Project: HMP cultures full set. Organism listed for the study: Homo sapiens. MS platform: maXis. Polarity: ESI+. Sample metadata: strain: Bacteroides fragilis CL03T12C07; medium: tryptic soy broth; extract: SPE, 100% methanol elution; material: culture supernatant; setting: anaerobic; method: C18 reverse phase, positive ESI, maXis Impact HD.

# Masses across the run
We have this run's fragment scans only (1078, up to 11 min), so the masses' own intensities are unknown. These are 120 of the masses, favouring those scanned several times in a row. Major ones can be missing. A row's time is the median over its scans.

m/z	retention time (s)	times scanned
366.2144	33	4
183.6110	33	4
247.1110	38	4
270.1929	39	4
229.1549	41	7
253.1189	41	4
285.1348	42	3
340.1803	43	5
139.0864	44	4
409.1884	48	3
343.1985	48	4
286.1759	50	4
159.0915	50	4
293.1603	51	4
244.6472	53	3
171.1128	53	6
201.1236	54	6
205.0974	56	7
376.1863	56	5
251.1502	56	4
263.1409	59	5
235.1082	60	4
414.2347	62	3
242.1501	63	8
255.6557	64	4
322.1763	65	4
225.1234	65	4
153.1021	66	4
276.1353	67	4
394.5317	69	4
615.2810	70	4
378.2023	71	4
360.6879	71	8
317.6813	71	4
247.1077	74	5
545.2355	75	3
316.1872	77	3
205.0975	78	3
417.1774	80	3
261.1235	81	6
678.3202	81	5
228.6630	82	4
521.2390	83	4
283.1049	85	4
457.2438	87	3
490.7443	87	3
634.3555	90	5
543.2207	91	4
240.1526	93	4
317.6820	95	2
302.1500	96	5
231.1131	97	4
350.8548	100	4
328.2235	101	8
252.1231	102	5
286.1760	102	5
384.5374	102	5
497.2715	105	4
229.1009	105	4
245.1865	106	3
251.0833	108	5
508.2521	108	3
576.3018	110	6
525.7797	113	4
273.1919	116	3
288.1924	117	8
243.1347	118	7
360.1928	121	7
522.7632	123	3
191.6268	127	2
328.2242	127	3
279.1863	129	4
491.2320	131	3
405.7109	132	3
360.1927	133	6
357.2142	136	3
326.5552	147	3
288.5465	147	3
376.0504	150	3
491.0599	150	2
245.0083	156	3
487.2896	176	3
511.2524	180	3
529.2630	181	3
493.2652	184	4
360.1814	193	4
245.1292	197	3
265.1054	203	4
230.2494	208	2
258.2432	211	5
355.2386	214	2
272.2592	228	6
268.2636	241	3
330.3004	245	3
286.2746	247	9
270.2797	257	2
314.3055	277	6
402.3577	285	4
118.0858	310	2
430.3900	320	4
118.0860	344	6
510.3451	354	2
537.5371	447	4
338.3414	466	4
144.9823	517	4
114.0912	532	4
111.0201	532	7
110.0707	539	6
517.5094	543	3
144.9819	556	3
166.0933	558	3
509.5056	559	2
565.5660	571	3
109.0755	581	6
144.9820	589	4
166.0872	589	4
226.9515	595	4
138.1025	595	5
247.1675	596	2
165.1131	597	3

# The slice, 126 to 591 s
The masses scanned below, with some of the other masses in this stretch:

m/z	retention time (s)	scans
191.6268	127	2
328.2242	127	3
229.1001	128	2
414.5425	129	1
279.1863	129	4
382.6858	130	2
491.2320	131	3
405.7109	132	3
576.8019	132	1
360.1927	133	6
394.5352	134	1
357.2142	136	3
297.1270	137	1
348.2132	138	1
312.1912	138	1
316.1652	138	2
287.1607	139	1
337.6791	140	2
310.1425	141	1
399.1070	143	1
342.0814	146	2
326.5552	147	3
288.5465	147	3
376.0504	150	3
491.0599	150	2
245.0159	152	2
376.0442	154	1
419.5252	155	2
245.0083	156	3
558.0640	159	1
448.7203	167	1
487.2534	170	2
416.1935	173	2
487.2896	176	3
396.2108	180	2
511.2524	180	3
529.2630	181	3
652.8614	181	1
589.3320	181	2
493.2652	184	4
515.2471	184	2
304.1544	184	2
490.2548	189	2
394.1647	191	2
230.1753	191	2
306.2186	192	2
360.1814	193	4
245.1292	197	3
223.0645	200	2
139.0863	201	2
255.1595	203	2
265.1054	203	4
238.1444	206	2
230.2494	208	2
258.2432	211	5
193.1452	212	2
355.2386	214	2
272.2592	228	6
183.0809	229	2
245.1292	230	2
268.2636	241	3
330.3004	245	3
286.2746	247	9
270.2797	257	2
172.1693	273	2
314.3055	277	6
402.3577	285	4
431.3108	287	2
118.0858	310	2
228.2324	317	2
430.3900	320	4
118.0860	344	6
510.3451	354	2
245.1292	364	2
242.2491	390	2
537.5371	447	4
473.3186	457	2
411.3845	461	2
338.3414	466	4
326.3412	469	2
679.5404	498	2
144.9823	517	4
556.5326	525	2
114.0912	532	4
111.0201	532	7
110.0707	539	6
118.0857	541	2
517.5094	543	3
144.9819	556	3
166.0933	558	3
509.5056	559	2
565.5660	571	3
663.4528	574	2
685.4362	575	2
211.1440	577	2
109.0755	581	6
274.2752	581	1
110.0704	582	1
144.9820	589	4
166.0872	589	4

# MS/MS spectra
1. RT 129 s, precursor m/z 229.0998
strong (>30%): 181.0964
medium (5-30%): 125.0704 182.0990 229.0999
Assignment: Fragments: 181.0964 C9H13N2O2+, 125.0704 C6H9N2O+. Tentatively cyclo(methionylpropyl), CSCCC1NC(=O)C2CCCN2C1=O or a related isomer (C10H16N2O2S, [M+H]+). Estimated probability 0.60.

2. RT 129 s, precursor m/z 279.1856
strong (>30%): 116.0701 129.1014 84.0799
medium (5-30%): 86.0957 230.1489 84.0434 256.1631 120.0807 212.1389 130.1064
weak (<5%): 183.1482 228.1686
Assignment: Tentative composition C19H23N2+. A better scan would help confirm this. Some main peaks are unassigned, so the spectrum may be mixed.

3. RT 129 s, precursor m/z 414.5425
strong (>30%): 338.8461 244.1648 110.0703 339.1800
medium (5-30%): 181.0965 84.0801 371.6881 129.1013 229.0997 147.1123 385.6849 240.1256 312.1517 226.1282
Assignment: Low-mass fragments fit 147.1123 C6H15N2O2+, 84.0801 C5H10N+.

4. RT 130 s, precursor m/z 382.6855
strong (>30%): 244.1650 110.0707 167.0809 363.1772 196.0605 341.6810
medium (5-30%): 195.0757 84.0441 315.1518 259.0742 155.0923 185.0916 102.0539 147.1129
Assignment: Low-mass fragments fit 102.0539 C4H8NO2+, 84.0441 C4H6NO+.

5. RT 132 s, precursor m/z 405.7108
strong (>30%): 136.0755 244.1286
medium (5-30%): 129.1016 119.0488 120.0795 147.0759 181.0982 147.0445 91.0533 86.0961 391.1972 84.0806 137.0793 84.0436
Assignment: Low-mass fragments fit 86.0961 C5H12N+, 84.0806 C5H10N+.

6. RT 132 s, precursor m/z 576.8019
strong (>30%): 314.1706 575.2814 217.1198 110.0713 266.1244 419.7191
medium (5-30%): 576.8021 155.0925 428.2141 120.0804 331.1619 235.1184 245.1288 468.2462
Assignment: Low-mass fragments fit 120.0804 C8H10N+.

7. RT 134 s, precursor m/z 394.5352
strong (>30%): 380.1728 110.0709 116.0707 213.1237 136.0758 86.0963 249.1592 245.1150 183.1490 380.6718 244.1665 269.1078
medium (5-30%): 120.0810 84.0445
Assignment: Low-mass fragments fit 120.0810 C8H10N+, 116.0707 C5H10NO2+, 86.0963 C5H12N+, 84.0445 C4H6NO+.

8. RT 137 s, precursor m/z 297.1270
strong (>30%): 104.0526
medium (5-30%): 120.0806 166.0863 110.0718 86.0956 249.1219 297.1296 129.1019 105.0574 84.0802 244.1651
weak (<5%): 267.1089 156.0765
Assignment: Peaks explained: 166.0863 C9H12NO2+, 120.0806 C8H10N+, 104.0526 C4H10NS+, 86.0956 C5H12N+. Tentatively H-Met-Phe-OH, CSCCC(N)C(=O)NC(Cc1ccccc1)C(=O)O or a related isomer (C14H20N2O3S, [M+H]+). Estimated probability 0.68. Class: Carboxylic acids and derivatives.

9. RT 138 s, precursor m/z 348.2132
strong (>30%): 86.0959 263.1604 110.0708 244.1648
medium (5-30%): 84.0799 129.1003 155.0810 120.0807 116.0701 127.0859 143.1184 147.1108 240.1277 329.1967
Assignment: Ranked ion formulas (unconfirmed): C15H30N3O6+, score 0.15. Low-mass fragments fit 143.1184 C7H15N2O+, 120.0807 C8H10N+, 116.0701 C5H10NO2+, 86.0959 C5H12N+, 84.0799 C5H10N+.

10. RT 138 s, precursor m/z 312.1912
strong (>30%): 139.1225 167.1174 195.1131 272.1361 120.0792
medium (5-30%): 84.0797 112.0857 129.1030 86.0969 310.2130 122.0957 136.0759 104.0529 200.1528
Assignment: Ranked ion formulas (unconfirmed): C15H26N3O4+, score 0.26. Low-mass fragments fit 139.1225 C8H15N2+, 129.1030 C6H13N2O+, 86.0969 C5H12N+, 84.0797 C5H10N+.

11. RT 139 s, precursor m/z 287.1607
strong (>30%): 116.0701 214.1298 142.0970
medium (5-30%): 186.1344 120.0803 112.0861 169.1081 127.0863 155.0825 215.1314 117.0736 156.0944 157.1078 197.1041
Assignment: Low-mass fragments fit 120.0803 C8H10N+, 116.0701 C5H10NO2+.

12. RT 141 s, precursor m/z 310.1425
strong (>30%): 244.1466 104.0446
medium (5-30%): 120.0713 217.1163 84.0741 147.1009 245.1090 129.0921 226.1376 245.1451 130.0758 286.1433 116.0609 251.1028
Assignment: Ranked ion formulas (unconfirmed): C11H24N3O5S+, score 0.08. Low-mass fragments fit 129.0921 C7H13O2+.

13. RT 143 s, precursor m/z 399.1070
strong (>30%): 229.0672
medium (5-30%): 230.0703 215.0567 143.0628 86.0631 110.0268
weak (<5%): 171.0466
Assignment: No annotation.

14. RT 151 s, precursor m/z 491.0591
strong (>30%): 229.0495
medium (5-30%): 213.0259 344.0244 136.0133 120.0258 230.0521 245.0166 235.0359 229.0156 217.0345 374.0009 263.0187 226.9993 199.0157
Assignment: Ranked ion formulas (unconfirmed): C12H21N4O13P2+, score 0.14.

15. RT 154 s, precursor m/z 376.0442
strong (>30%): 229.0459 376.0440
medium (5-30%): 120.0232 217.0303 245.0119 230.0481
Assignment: Ranked ion formulas (unconfirmed): C12H14N3O9S+, score 0.35.

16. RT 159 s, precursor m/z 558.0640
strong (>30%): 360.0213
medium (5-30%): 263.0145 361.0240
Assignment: Unknown.

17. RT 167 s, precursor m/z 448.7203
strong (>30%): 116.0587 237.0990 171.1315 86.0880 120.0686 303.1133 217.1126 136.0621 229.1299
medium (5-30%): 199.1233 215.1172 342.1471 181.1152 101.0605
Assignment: Low-mass fragments fit 101.0605 C5H9O2+.

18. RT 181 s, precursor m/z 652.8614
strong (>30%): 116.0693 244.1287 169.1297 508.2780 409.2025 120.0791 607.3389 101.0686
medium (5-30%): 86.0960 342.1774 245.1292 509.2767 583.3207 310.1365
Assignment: Low-mass fragments fit 116.0693 C5H10NO2+, 86.0960 C5H12N+.

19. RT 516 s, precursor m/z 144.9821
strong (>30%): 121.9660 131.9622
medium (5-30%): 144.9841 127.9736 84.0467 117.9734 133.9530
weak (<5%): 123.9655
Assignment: Likely inorganic or metal-containing ion. Estimated probability 0.80.

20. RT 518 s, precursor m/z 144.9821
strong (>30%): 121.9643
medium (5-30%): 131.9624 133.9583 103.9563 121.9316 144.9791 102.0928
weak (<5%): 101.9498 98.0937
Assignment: Tentative composition C2H7ClO3P+. A better scan would help confirm this. Some main peaks are unassigned, so the spectrum may be mixed.

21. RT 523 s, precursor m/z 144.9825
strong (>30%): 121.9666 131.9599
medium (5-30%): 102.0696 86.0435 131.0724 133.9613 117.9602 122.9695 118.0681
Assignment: Tentative composition C5H2N2NaS+. A better scan would help confirm this. Some main peaks are unassigned, so the spectrum may be mixed.

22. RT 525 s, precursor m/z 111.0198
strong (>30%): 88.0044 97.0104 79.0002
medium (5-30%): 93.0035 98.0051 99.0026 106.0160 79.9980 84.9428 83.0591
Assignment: Tentative composition C2H8O3P+. A better scan would help confirm this. Some main peaks are unassigned, so the spectrum may be mixed.

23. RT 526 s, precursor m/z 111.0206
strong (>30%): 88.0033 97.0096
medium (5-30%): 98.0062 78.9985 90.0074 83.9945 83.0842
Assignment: Tentative composition C2H8O3P+. A better scan would help confirm this. Some main peaks are unassigned, so the spectrum may be mixed.

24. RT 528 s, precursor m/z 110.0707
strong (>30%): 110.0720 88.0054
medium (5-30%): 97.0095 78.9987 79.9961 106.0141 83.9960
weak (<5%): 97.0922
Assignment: Tentative composition C5H8N3+. A better scan would help confirm this.

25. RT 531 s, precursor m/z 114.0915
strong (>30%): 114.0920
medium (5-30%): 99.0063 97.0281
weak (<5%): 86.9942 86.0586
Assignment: The ion is C6H12NO+.

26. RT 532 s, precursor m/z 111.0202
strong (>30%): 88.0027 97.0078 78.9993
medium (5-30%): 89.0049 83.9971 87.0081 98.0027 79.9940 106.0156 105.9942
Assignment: Tentative composition C2H8O3P+. A better scan would help confirm this. Some main peaks are unassigned, so the spectrum may be mixed.

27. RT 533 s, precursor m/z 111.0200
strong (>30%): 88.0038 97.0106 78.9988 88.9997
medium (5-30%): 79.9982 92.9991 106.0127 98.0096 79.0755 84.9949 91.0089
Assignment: Tentative composition C2H8O3P+. A better scan would help confirm this. Some main peaks are unassigned, so the spectrum may be mixed.

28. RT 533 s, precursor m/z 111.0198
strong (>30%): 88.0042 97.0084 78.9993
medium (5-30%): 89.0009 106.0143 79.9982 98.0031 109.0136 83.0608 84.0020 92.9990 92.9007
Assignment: Tentative composition C2H8O3P+. A better scan would help confirm this. Some main peaks are unassigned, so the spectrum may be mixed.

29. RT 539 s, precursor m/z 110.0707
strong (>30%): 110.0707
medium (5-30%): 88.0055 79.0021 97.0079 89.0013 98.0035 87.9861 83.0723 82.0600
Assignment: Ion C5H8N3+, likely [M+H]+ of C5H7N3; structure open.

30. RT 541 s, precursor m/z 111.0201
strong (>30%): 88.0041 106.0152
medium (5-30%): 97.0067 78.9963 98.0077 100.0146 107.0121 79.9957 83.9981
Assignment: Tentative composition C2H8O3P+. A better scan would help confirm this. Some main peaks are unassigned, so the spectrum may be mixed.

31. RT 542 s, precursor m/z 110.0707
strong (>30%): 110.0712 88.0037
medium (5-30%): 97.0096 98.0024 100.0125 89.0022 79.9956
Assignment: Tentative composition C5H8N3+. A better scan would help confirm this.

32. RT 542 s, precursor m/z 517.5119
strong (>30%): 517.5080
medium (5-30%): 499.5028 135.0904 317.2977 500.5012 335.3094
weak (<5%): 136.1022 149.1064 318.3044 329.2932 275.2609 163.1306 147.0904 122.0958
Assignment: Tentative composition C34H65N2O+. A better scan would help confirm this.

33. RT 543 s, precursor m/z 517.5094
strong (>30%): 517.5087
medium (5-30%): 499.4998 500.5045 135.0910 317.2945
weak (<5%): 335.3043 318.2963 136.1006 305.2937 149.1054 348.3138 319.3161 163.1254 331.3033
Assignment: Peaks explained: 499.4998 C34H63N2+, 335.3043 C21H39N2O+, 317.2945 C21H37N2+, 305.2937 C20H37N2+, 135.0910 C8H11N2+. Tentative composition C34H65N2O+. Estimated probability 0.80.

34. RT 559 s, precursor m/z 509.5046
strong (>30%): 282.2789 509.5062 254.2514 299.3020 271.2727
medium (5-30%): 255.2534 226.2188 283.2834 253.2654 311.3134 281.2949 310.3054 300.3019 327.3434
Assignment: [M+H]+ of C32H64N2O2; probably N-[2-(tetradecanoylamino)ethyl]hexadecanamide, CCCCCCCCCCCCCCCC(=O)NCCNC(=O)CCCCCCCCCCCCC or a near isomer. A better scan would help confirm this. Estimated probability 0.74.

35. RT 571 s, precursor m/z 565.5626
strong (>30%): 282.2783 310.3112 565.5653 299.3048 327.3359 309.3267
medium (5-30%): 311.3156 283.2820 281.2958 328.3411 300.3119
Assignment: Assigned ions: 310.3112 C20H40NO+, 299.3048 C18H39N2O+, 282.2783 C18H36NO+. [M+H]+ of C36H72N2O2; probably N-[2-(hexadecanoylamino)ethyl]octadecanamide, CCCCCCCCCCCCCCCCCC(=O)NCCNC(=O)CCCCCCCCCCCCCCC or a near isomer. Estimated probability 0.73. Class: Fatty Acyls.

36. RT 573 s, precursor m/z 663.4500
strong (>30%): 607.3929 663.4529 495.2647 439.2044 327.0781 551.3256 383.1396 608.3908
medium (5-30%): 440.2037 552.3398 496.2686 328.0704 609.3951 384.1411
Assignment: Peaks explained: 607.3929 C38H56O4P+, 551.3256 C34H48O4P+, 495.2647 C30H40O4P+, 439.2044 C26H32O4P+. Neutral formula C42H63O4P ([M+H]+); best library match Tris(2,4-di-tert-butylphenyl)phosphate, SMILES CC(C)(C)c1ccc(OP(=O)(Oc2ccc(C(C)(C)C)cc2C(C)(C)C)Oc2ccc(C(C)(C)C)cc2C(C)(C)C)c(C(C)(C)C)c1. Class: Organic phosphoric acids and derivatives.

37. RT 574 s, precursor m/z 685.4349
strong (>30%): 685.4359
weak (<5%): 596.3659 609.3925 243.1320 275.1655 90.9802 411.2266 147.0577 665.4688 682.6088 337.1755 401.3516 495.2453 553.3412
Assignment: Comes out with scan 36, and the two masses fit one molecule, C42H63O4P, as [M+H]+ there and [M+Na]+ here. The ion is then C42H63NaO4P+.

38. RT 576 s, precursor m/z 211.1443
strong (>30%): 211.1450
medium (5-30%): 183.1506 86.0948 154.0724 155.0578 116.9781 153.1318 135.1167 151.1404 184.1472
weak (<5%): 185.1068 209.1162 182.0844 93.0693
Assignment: Assigned ions: 135.1167 C10H15+, 93.0693 C7H9+. Ion C11H19N2O2+, likely [M+H]+ of C11H18N2O2; structure open.

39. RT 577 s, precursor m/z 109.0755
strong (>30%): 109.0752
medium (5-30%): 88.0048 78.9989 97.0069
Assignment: Tentative composition C6H9N2+. A better scan would help confirm this.

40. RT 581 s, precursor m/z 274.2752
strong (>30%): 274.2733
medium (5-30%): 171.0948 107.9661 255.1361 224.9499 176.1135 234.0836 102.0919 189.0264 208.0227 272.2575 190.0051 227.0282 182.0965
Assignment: Tentative composition C16H36NO2+. A better scan would help confirm this.

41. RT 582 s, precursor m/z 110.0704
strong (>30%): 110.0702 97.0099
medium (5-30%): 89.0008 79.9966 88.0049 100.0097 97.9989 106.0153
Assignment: The ion is C5H8N3+. A better scan would help confirm this.

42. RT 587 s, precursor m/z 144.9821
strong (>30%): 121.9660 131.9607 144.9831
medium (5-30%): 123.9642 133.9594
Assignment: Likely inorganic or metal-containing ion. Estimated probability 0.80.

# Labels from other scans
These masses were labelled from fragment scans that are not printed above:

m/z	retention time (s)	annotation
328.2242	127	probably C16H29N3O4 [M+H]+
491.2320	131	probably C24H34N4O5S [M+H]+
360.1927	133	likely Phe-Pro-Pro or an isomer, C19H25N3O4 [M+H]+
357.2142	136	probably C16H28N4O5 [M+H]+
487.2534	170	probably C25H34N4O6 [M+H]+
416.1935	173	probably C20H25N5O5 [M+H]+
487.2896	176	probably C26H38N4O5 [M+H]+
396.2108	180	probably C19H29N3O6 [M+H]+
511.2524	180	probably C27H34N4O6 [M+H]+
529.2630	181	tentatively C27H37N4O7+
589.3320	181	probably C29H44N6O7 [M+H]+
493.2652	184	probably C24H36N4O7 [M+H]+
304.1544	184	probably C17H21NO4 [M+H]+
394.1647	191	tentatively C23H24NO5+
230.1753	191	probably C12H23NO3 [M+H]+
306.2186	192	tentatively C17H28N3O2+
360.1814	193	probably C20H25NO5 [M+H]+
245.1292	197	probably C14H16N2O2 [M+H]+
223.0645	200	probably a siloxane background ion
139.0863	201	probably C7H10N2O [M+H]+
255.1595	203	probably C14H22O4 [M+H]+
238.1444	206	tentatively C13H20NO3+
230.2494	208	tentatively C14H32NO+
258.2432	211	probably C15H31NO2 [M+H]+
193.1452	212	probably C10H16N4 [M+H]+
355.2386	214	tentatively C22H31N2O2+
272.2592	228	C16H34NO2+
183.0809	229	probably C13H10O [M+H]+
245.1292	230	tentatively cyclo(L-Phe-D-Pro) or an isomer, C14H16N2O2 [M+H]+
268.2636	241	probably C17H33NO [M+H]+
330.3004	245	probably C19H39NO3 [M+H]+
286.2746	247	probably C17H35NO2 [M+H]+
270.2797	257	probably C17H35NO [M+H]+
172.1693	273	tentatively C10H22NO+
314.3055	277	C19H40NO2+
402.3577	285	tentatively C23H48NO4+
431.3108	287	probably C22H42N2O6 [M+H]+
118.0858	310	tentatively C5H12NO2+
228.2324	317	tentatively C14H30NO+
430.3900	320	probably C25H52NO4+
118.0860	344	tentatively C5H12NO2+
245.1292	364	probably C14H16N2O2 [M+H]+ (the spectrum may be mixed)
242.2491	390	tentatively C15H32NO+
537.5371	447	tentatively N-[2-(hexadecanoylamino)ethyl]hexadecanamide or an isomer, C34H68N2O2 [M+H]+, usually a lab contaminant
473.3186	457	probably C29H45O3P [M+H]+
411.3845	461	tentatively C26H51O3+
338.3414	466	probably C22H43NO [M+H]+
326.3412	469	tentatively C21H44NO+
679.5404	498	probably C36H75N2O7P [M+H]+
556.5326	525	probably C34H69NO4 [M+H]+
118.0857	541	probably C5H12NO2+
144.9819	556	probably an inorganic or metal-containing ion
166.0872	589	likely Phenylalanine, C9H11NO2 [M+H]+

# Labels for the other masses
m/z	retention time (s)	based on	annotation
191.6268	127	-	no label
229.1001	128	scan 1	tentatively cyclo(methionylpropyl) or an isomer, C10H16N2O2S [M+H]+
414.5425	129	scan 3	no label
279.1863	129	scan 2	tentatively C19H23N2+ (the spectrum may be mixed)
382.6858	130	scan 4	no label
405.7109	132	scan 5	no label
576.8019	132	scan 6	no label
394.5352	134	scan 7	no label
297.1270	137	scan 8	tentatively H-Met-Phe-OH or an isomer, C14H20N2O3S [M+H]+
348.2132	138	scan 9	no label
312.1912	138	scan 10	no label
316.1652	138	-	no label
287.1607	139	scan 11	no label
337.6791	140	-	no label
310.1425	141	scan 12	no label
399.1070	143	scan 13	no label
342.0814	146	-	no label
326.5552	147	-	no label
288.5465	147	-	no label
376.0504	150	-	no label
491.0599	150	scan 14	no label
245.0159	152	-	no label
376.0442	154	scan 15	no label
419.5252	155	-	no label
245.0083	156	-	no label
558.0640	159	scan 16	no label
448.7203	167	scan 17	no label
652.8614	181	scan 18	no label
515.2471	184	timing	probably [M+Na]+ of the molecule that gives 493.2652 (C24H36N4O7)
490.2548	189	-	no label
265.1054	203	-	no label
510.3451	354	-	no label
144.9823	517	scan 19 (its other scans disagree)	probably an inorganic or metal-containing ion
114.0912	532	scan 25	probably C6H12NO+
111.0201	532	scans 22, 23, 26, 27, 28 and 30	tentatively C2H8O3P+ (the spectrum may be mixed)
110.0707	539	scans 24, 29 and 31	probably C5H7N3 [M+H]+
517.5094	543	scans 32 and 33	tentatively C34H65N2O+
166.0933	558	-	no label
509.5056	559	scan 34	likely N-[2-(tetradecanoylamino)ethyl]hexadecanamide or an isomer, C32H64N2O2 [M+H]+, usually a lab contaminant
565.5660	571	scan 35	likely N-[2-(hexadecanoylamino)ethyl]octadecanamide or an isomer, C36H72N2O2 [M+H]+, usually a lab contaminant
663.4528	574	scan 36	putatively Tris(2,4-di-tert-butylphenyl)phosphate, C42H63O4P [M+H]+, usually a lab contaminant
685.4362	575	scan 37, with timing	probably [M+Na]+ of the molecule that gives 663.4528 (putatively Tris(2,4-di-tert-butylphenyl)phosphate), usually a lab contaminant
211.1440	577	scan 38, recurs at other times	probably C11H18N2O2 [M+H]+ (perhaps background, or a peak's tail)
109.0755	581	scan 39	tentatively C6H9N2+
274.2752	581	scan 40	tentatively C16H36NO2+
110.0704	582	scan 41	probably C5H8N3+
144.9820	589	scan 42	probably an inorganic or metal-containing ion

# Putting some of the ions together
- At 184 s, 2 masses probably come from one molecule, C24H36N4O7: 493.2652 [M+H]+ and 515.2471 [M+Na]+.
- At 574 s, 2 masses probably come from one molecule, putatively Tris(2,4-di-tert-butylphenyl)phosphate (C42H63O4P), usually a lab contaminant: 663.4528 [M+H]+ and 685.4362 [M+Na]+.